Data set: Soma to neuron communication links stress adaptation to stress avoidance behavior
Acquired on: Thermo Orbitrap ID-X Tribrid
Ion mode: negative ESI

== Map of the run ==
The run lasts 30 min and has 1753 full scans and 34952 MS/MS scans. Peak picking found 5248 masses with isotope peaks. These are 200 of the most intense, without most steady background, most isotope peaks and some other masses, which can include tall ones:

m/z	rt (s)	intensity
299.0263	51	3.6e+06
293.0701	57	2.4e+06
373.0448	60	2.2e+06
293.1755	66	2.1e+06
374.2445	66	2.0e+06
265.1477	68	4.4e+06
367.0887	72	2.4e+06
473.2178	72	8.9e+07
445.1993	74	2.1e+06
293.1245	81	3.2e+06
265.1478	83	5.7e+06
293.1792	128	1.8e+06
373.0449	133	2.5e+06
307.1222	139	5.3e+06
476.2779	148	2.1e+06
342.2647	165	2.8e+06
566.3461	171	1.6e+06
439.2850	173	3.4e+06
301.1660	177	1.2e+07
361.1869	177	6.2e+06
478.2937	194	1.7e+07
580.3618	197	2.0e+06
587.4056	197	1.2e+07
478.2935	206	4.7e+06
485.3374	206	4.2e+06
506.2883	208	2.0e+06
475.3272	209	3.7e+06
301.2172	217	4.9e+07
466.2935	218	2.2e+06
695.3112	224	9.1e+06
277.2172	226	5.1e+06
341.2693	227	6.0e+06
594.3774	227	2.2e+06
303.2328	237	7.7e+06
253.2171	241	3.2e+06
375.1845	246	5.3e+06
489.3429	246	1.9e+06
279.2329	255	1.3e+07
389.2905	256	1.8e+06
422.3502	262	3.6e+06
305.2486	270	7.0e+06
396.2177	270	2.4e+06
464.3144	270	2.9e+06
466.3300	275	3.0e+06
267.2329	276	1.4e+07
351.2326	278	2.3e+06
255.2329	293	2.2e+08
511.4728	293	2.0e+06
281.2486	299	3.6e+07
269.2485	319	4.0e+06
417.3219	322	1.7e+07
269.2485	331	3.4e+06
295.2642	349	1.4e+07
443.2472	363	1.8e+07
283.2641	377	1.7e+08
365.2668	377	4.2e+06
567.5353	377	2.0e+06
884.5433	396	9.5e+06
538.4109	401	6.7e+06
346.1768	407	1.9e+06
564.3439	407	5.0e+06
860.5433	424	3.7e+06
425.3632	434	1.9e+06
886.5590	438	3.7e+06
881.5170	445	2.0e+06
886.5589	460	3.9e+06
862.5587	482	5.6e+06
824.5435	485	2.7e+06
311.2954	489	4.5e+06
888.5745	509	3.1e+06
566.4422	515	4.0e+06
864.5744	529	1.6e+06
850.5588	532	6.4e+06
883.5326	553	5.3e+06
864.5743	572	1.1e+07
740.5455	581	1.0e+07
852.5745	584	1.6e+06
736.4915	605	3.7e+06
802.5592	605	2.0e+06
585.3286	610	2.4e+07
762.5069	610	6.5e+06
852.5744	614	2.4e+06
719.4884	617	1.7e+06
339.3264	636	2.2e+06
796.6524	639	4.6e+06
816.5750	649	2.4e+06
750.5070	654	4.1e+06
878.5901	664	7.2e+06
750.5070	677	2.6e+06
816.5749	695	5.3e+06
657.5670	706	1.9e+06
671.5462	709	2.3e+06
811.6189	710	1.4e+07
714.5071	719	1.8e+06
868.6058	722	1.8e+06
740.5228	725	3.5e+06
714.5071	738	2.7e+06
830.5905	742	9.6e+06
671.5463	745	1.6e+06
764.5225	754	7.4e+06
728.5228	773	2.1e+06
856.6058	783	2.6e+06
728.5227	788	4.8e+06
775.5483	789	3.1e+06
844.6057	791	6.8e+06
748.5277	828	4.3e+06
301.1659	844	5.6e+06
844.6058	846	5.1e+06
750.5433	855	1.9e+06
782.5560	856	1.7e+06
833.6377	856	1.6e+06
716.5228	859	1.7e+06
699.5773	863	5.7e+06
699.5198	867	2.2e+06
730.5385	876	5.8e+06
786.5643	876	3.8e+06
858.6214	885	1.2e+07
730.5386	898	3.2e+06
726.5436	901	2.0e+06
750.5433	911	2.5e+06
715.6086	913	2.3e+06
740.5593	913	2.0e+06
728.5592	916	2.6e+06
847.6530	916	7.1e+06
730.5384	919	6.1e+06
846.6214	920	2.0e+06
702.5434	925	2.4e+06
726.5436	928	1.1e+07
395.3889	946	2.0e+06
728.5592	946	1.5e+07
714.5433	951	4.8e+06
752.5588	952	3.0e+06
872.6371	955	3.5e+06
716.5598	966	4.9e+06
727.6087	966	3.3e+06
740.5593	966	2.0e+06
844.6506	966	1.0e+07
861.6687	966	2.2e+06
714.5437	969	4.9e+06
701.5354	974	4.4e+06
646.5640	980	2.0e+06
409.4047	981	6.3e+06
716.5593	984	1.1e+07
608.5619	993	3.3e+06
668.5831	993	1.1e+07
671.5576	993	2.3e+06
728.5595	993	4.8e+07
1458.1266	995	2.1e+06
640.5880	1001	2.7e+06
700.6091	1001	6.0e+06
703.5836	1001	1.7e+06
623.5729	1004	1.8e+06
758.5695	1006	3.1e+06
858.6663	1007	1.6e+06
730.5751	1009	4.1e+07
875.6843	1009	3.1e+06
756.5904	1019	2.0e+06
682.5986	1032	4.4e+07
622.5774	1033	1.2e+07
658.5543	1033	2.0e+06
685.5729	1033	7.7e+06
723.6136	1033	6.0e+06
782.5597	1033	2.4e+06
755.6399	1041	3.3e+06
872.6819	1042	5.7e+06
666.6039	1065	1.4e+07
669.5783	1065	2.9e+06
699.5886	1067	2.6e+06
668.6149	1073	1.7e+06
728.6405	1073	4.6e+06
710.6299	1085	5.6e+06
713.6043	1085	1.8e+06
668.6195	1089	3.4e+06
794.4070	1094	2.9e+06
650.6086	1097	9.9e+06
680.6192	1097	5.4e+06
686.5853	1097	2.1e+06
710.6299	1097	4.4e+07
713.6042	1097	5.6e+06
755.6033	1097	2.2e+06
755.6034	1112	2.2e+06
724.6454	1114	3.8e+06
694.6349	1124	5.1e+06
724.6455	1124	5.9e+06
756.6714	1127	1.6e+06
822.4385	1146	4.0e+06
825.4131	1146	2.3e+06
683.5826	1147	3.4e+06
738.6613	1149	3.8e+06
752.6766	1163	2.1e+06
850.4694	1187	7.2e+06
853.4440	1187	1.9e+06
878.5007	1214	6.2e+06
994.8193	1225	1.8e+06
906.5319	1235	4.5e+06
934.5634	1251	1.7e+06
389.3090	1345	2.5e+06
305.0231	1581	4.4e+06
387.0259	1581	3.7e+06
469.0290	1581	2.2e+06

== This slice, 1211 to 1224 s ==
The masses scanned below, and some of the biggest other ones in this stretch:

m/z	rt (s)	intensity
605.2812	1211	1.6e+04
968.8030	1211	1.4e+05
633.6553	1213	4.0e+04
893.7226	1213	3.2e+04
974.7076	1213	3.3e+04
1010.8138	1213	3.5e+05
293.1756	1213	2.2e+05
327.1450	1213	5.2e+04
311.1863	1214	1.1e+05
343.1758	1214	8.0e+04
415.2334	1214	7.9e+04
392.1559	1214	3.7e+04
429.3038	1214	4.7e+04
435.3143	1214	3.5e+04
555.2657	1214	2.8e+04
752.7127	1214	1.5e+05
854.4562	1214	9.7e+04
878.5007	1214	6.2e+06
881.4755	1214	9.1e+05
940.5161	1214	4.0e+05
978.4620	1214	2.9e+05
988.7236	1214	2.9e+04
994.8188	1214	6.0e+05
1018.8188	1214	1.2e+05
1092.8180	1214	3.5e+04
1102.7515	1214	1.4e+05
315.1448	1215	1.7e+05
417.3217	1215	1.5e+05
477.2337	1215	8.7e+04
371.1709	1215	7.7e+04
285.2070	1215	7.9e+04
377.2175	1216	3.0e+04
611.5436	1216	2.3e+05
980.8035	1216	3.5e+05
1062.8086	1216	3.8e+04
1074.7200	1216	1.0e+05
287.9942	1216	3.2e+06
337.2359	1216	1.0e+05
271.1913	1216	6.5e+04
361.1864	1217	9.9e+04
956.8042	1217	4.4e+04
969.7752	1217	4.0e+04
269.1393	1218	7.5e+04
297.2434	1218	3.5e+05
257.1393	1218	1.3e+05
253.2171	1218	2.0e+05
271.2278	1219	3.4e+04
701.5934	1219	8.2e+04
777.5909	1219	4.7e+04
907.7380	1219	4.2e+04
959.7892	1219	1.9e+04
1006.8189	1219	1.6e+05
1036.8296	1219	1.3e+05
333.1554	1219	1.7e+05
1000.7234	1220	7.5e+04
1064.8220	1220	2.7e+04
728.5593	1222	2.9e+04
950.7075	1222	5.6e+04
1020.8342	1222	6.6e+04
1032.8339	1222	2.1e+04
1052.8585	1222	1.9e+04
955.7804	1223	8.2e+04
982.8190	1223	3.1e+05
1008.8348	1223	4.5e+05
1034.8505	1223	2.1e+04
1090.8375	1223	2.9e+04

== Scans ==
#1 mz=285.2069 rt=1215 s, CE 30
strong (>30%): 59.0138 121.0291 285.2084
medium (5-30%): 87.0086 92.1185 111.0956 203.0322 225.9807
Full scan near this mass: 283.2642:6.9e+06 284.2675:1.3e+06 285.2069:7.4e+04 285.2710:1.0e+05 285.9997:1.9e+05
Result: The ion is C16H29O4-.
Assigned peaks:
  59.0138 C2H3O2-
  87.0086 C3H3O3-
  121.0291 C7H5O2-
  285.2084 C16H29O4- precursor

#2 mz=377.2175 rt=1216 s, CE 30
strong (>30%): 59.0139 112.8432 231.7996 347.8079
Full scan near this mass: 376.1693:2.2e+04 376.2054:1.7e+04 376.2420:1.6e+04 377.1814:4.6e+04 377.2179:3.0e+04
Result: Tentative composition C18H33O8-. Some main peaks are unassigned, so the spectrum may be mixed. The spectrum may be mixed.

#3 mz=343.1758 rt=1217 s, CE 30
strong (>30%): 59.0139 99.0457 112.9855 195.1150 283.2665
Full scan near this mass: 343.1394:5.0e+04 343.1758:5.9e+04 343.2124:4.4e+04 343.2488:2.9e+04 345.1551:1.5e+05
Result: The ion is C17H27O7-.
Assigned peaks:
  59.0139 C2H3O2-
  99.0457 C5H7O2-

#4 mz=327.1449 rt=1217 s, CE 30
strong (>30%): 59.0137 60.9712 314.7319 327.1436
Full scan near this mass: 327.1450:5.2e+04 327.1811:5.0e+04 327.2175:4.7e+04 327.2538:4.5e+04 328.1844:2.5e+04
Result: Tentative composition C16H23O7-. A better scan would help confirm this. The spectrum may be mixed.

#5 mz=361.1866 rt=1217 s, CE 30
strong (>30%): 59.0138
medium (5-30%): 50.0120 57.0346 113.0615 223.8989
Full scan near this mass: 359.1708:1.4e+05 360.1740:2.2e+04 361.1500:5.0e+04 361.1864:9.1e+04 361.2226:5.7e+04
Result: The ion is C17H29O8-.
Assigned peaks:
  57.0346 C3H5O-
  59.0138 C2H3O2-
  113.0615 C6H9O2-

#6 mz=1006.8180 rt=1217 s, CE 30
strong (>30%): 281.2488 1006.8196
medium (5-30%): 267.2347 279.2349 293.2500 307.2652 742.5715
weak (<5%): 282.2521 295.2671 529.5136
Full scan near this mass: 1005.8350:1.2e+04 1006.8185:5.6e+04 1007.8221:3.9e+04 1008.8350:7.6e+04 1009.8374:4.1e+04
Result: Tentative composition C60H113NO8P-.
Assigned peaks:
  281.2488 C18H33O2-
  307.2652 C20H35O2-
  1006.8196 C60H113NO8P- precursor

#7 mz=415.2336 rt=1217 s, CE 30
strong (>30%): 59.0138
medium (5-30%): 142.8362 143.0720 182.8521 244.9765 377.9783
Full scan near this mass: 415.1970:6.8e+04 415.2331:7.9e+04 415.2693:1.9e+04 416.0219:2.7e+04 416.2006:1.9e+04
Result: The ion is C21H35O8-. A better scan would help confirm this. The spectrum may be mixed.
Assigned peaks:
  59.0138 C2H3O2-
  143.0720 C7H11O3-

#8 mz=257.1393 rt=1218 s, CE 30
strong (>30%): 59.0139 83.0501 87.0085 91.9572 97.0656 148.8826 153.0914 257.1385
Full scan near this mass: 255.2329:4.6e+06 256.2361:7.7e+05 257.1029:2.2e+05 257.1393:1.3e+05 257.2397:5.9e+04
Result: The ion is C13H21O5-.
Assigned peaks:
  59.0139 C2H3O2-
  83.0501 C5H7O-
  87.0085 C3H3O3-
  97.0656 C6H9O-
  153.0914 C9H13O2-
  257.1385 C13H21O5- precursor

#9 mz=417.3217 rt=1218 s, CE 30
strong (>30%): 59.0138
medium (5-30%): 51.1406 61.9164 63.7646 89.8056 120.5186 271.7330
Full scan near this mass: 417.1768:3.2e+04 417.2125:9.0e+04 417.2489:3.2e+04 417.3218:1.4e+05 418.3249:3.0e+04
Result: The ion is C23H45O6-. The spectrum may be mixed.
Assigned peaks:
  59.0138 C2H3O2-

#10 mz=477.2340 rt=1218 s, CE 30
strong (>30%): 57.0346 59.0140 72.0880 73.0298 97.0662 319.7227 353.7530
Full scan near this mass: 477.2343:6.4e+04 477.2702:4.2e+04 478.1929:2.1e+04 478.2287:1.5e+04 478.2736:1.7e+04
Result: Tentative composition C22H37O11-. A better scan would help confirm this.
Assigned peaks:
  57.0346 C3H5O-
  59.0140 C2H3O2-
  73.0298 C3H5O2-
  97.0662 C6H9O-

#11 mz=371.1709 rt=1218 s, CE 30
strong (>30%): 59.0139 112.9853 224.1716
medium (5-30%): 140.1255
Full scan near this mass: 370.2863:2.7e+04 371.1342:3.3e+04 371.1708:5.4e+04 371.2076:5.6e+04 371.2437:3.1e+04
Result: Tentative composition C18H27O8-. A better scan would help confirm this. The spectrum may be mixed.
Assigned peaks:
  59.0139 C2H3O2-

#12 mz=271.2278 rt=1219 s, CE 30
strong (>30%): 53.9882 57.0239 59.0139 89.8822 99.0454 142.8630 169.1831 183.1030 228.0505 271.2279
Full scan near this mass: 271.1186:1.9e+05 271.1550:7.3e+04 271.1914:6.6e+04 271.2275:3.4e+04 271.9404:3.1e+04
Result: Tentative composition C16H31O3-. A better scan would help confirm this. The spectrum may be mixed.

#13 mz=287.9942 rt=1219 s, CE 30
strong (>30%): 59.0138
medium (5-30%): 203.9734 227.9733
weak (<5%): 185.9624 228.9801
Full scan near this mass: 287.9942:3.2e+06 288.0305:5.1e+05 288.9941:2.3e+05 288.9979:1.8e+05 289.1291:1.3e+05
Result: Formula only (level 4): ion C6H11NO8PS-; adduct uncertain.
Assigned peaks:
  59.0138 C2H3O2-
  203.9734 C2H7NO6PS- (C4H4O2 lost)
  227.9733 C4H7NO6PS- (C2H4O2 lost)

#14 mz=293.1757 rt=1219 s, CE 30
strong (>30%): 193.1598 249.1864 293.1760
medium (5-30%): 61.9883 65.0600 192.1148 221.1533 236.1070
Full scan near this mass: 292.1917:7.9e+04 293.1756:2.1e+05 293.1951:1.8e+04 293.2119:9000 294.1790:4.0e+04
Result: The ion is C17H25O4-.
Assigned peaks:
  192.1148 C12H16O2-•
  193.1598 C13H21O-
  249.1864 C16H25O2- (CO2 lost)
  293.1760 C17H25O4- precursor

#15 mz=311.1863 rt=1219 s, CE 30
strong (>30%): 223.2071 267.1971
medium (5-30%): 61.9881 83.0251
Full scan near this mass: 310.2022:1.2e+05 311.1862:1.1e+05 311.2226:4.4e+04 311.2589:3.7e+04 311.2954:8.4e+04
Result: The ion is C17H27O5-. A better scan would help confirm this. The spectrum may be mixed.
Assigned peaks:
  223.2071 C15H27O- (C2O4 lost)
  267.1971 C16H27O3- (CO2 lost)

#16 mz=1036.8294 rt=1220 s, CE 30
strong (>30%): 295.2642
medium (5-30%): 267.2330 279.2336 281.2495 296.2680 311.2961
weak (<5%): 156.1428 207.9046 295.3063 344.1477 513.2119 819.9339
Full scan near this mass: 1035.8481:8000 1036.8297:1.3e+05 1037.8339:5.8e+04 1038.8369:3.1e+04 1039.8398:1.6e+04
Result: [M-H]- of C61H116NO9P; a weak lead is CCCCCC=CCC=CCCCCCCCC(=O)OC(COC(=O)CCCCCCCCCCCCCCCCCCC)COP(=O)(O)OCCNC(=O)CCCCCCCCCCCCCCCCC or something close to it. Likely class: Glycerophospholipids.
Chance of each structure for C61H116NO9P [M-H]-:
  25% CCCCCC=CCC=CCCCCCCCC(=O)OC(COC(=O)CCCCCCCCCCCCCCCCCCC)COP(=O)(O)OCCNC(=O)CCCCCCCCCCCCCCCCC
  8% CCCCCC=CCC=CCCCCCCCC(=O)OCC(COP(=O)(O)OCCNC(=O)CCCCCCCCCCCCCCCCC)OC(=O)CCCCCCCCCCCCCCCCCCC
  67% other
Assigned peaks:
  267.2330 C17H31O2-
  279.2336 C18H31O2-
  281.2495 C18H33O2-
  295.2642 C19H35O2-
  311.2961 C20H39O2-
  344.1477 C12H27NO8P-

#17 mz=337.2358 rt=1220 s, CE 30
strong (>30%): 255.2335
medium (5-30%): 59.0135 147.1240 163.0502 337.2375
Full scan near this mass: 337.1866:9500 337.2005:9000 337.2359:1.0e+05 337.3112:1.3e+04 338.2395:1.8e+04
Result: The ion is C18H34NaO4-. Another ion of the same compound would help confirm this.
Assigned peaks:
  59.0135 C2H3O2-
  255.2335 C16H31O2- (C2H3NaO2 lost)
  337.2375 C18H34NaO4- precursor

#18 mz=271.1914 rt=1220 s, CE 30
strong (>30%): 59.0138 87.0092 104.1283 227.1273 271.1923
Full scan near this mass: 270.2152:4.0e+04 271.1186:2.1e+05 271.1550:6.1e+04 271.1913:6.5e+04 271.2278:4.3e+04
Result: The ion is C15H27O4-.
Assigned peaks:
  59.0138 C2H3O2-
  87.0092 C3H3O3-
  271.1923 C15H27O4- precursor

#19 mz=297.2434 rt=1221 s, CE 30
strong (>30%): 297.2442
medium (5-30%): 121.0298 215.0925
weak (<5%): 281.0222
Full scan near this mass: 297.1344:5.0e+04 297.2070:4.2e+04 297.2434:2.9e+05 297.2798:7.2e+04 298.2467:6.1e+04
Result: The ion is C18H33O3-. A better scan would help confirm this.

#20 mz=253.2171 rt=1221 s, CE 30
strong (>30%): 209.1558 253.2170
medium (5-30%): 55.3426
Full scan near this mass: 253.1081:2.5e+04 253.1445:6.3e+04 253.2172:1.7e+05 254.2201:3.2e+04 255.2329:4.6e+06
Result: The ion is C16H29O2-. A better scan would help confirm this.

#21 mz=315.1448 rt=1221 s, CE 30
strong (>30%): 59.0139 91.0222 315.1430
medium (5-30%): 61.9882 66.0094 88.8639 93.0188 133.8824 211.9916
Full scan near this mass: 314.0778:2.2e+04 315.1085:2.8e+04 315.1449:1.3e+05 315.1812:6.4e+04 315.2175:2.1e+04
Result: The ion is C15H23O7-. A better scan would help confirm this. The spectrum may be mixed.

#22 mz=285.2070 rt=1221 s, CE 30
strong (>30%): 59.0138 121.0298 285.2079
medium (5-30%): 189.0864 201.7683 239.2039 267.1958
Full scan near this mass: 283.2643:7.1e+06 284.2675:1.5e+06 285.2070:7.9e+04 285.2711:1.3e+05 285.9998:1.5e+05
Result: The ion is C16H29O4-.
Assigned peaks:
  59.0138 C2H3O2-
  121.0298 C7H5O2-
  267.1958 C16H27O3- (H2O lost)
  285.2079 C16H29O4- precursor

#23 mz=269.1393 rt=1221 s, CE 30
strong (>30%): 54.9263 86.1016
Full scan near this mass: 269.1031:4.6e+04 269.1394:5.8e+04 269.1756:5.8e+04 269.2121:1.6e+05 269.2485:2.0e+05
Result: Tentative composition C14H21O5-. A better scan would help confirm this. The spectrum may be mixed.

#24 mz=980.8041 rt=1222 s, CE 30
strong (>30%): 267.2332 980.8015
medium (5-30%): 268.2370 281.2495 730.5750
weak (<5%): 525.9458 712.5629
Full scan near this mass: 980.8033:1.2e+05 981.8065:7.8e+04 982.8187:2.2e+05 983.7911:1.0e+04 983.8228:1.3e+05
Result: Tentative composition C58H111NO8P-.
Assigned peaks:
  267.2332 C17H31O2-
  281.2495 C18H33O2-
  730.5750 C41H81NO7P-
  980.8015 C58H111NO8P- precursor

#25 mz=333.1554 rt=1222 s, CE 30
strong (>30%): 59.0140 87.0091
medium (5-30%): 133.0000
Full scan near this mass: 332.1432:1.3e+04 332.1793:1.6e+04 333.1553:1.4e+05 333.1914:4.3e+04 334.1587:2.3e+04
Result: Tentative composition C15H25O8-. A better scan would help confirm this.
Assigned peaks:
  59.0140 C2H3O2-
  87.0091 C3H3O3-

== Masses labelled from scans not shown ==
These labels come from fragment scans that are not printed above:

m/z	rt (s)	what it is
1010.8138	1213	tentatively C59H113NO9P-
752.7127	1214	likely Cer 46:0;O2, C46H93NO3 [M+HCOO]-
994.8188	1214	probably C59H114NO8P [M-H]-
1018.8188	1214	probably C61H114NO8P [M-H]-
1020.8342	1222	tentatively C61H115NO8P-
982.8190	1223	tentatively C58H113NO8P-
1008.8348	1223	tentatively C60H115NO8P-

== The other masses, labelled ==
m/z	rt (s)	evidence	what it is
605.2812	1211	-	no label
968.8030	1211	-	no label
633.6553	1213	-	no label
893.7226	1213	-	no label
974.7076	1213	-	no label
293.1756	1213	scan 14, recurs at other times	C17H25O4- (perhaps background, or a peak's tail)
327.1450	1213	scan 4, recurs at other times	tentatively C16H23O7- (the spectrum may be mixed) (perhaps background, or a peak's tail)
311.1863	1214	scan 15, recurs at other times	probably C17H27O5- (the spectrum may be mixed) (perhaps background, or a peak's tail)
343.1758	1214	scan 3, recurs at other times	C17H27O7- (perhaps background, or a peak's tail)
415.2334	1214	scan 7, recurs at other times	probably C21H35O8- (the spectrum may be mixed) (perhaps background, or a peak's tail)
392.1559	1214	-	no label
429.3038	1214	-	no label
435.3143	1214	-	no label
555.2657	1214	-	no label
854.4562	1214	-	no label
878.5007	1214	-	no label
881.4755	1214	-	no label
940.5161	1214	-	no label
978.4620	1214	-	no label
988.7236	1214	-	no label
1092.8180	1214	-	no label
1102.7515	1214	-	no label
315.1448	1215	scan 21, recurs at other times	probably C15H23O7- (the spectrum may be mixed) (perhaps background, or a peak's tail)
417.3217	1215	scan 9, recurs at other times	C23H45O6- (the spectrum may be mixed) (perhaps background, or a peak's tail)
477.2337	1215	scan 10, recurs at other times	tentatively C22H37O11- (perhaps background, or a peak's tail)
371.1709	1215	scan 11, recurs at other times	tentatively C18H27O8- (the spectrum may be mixed) (perhaps background, or a peak's tail)
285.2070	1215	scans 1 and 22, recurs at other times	C16H29O4- (perhaps background, or a peak's tail)
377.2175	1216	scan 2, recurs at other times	tentatively C18H33O8- (the spectrum may be mixed) (perhaps background, or a peak's tail)
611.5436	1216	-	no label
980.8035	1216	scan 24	tentatively C58H111NO8P-
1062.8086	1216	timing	probably [M-H+HCOONa]- of the molecule that gives 994.8188 (C59H114NO8P)
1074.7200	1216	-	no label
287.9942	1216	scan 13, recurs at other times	C6H11NO8PS- (perhaps background, or a peak's tail)
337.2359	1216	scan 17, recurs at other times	probably C18H34NaO4- (perhaps background, or a peak's tail)
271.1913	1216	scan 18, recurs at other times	C15H27O4- (perhaps background, or a peak's tail)
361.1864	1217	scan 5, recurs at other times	C17H29O8- (perhaps background, or a peak's tail)
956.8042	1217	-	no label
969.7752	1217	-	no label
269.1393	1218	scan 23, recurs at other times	tentatively C14H21O5- (the spectrum may be mixed) (perhaps background, or a peak's tail)
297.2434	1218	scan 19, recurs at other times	probably C18H33O3- (perhaps background, or a peak's tail)
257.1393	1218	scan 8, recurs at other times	C13H21O5- (perhaps background, or a peak's tail)
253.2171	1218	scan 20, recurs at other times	probably C16H29O2- (perhaps background, or a peak's tail)
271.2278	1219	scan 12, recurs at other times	tentatively C16H31O3- (the spectrum may be mixed) (perhaps background, or a peak's tail)
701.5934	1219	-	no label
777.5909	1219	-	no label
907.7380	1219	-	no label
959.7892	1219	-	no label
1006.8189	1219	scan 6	tentatively C60H113NO8P-
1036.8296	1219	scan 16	tentatively CCCCCC=CCC=CCCCCCCCC(=O)OC(COC(=O)CCCCCCCCCCCCCCCCCCC)COP(=O)(O)OCCNC(=O)CCCCCCCCCCCCCCCCC or an isomer, C61H116NO9P [M-H]-
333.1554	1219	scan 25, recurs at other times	tentatively C15H25O8- (perhaps background, or a peak's tail)
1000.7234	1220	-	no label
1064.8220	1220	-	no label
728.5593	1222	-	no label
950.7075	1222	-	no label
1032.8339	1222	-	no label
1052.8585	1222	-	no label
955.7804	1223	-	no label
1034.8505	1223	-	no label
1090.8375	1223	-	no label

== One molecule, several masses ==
- At 1214 s, 2 masses probably come from one molecule, C59H114NO8P: 994.8188 [M-H]- and 1062.8086 [M-H+HCOONa]-.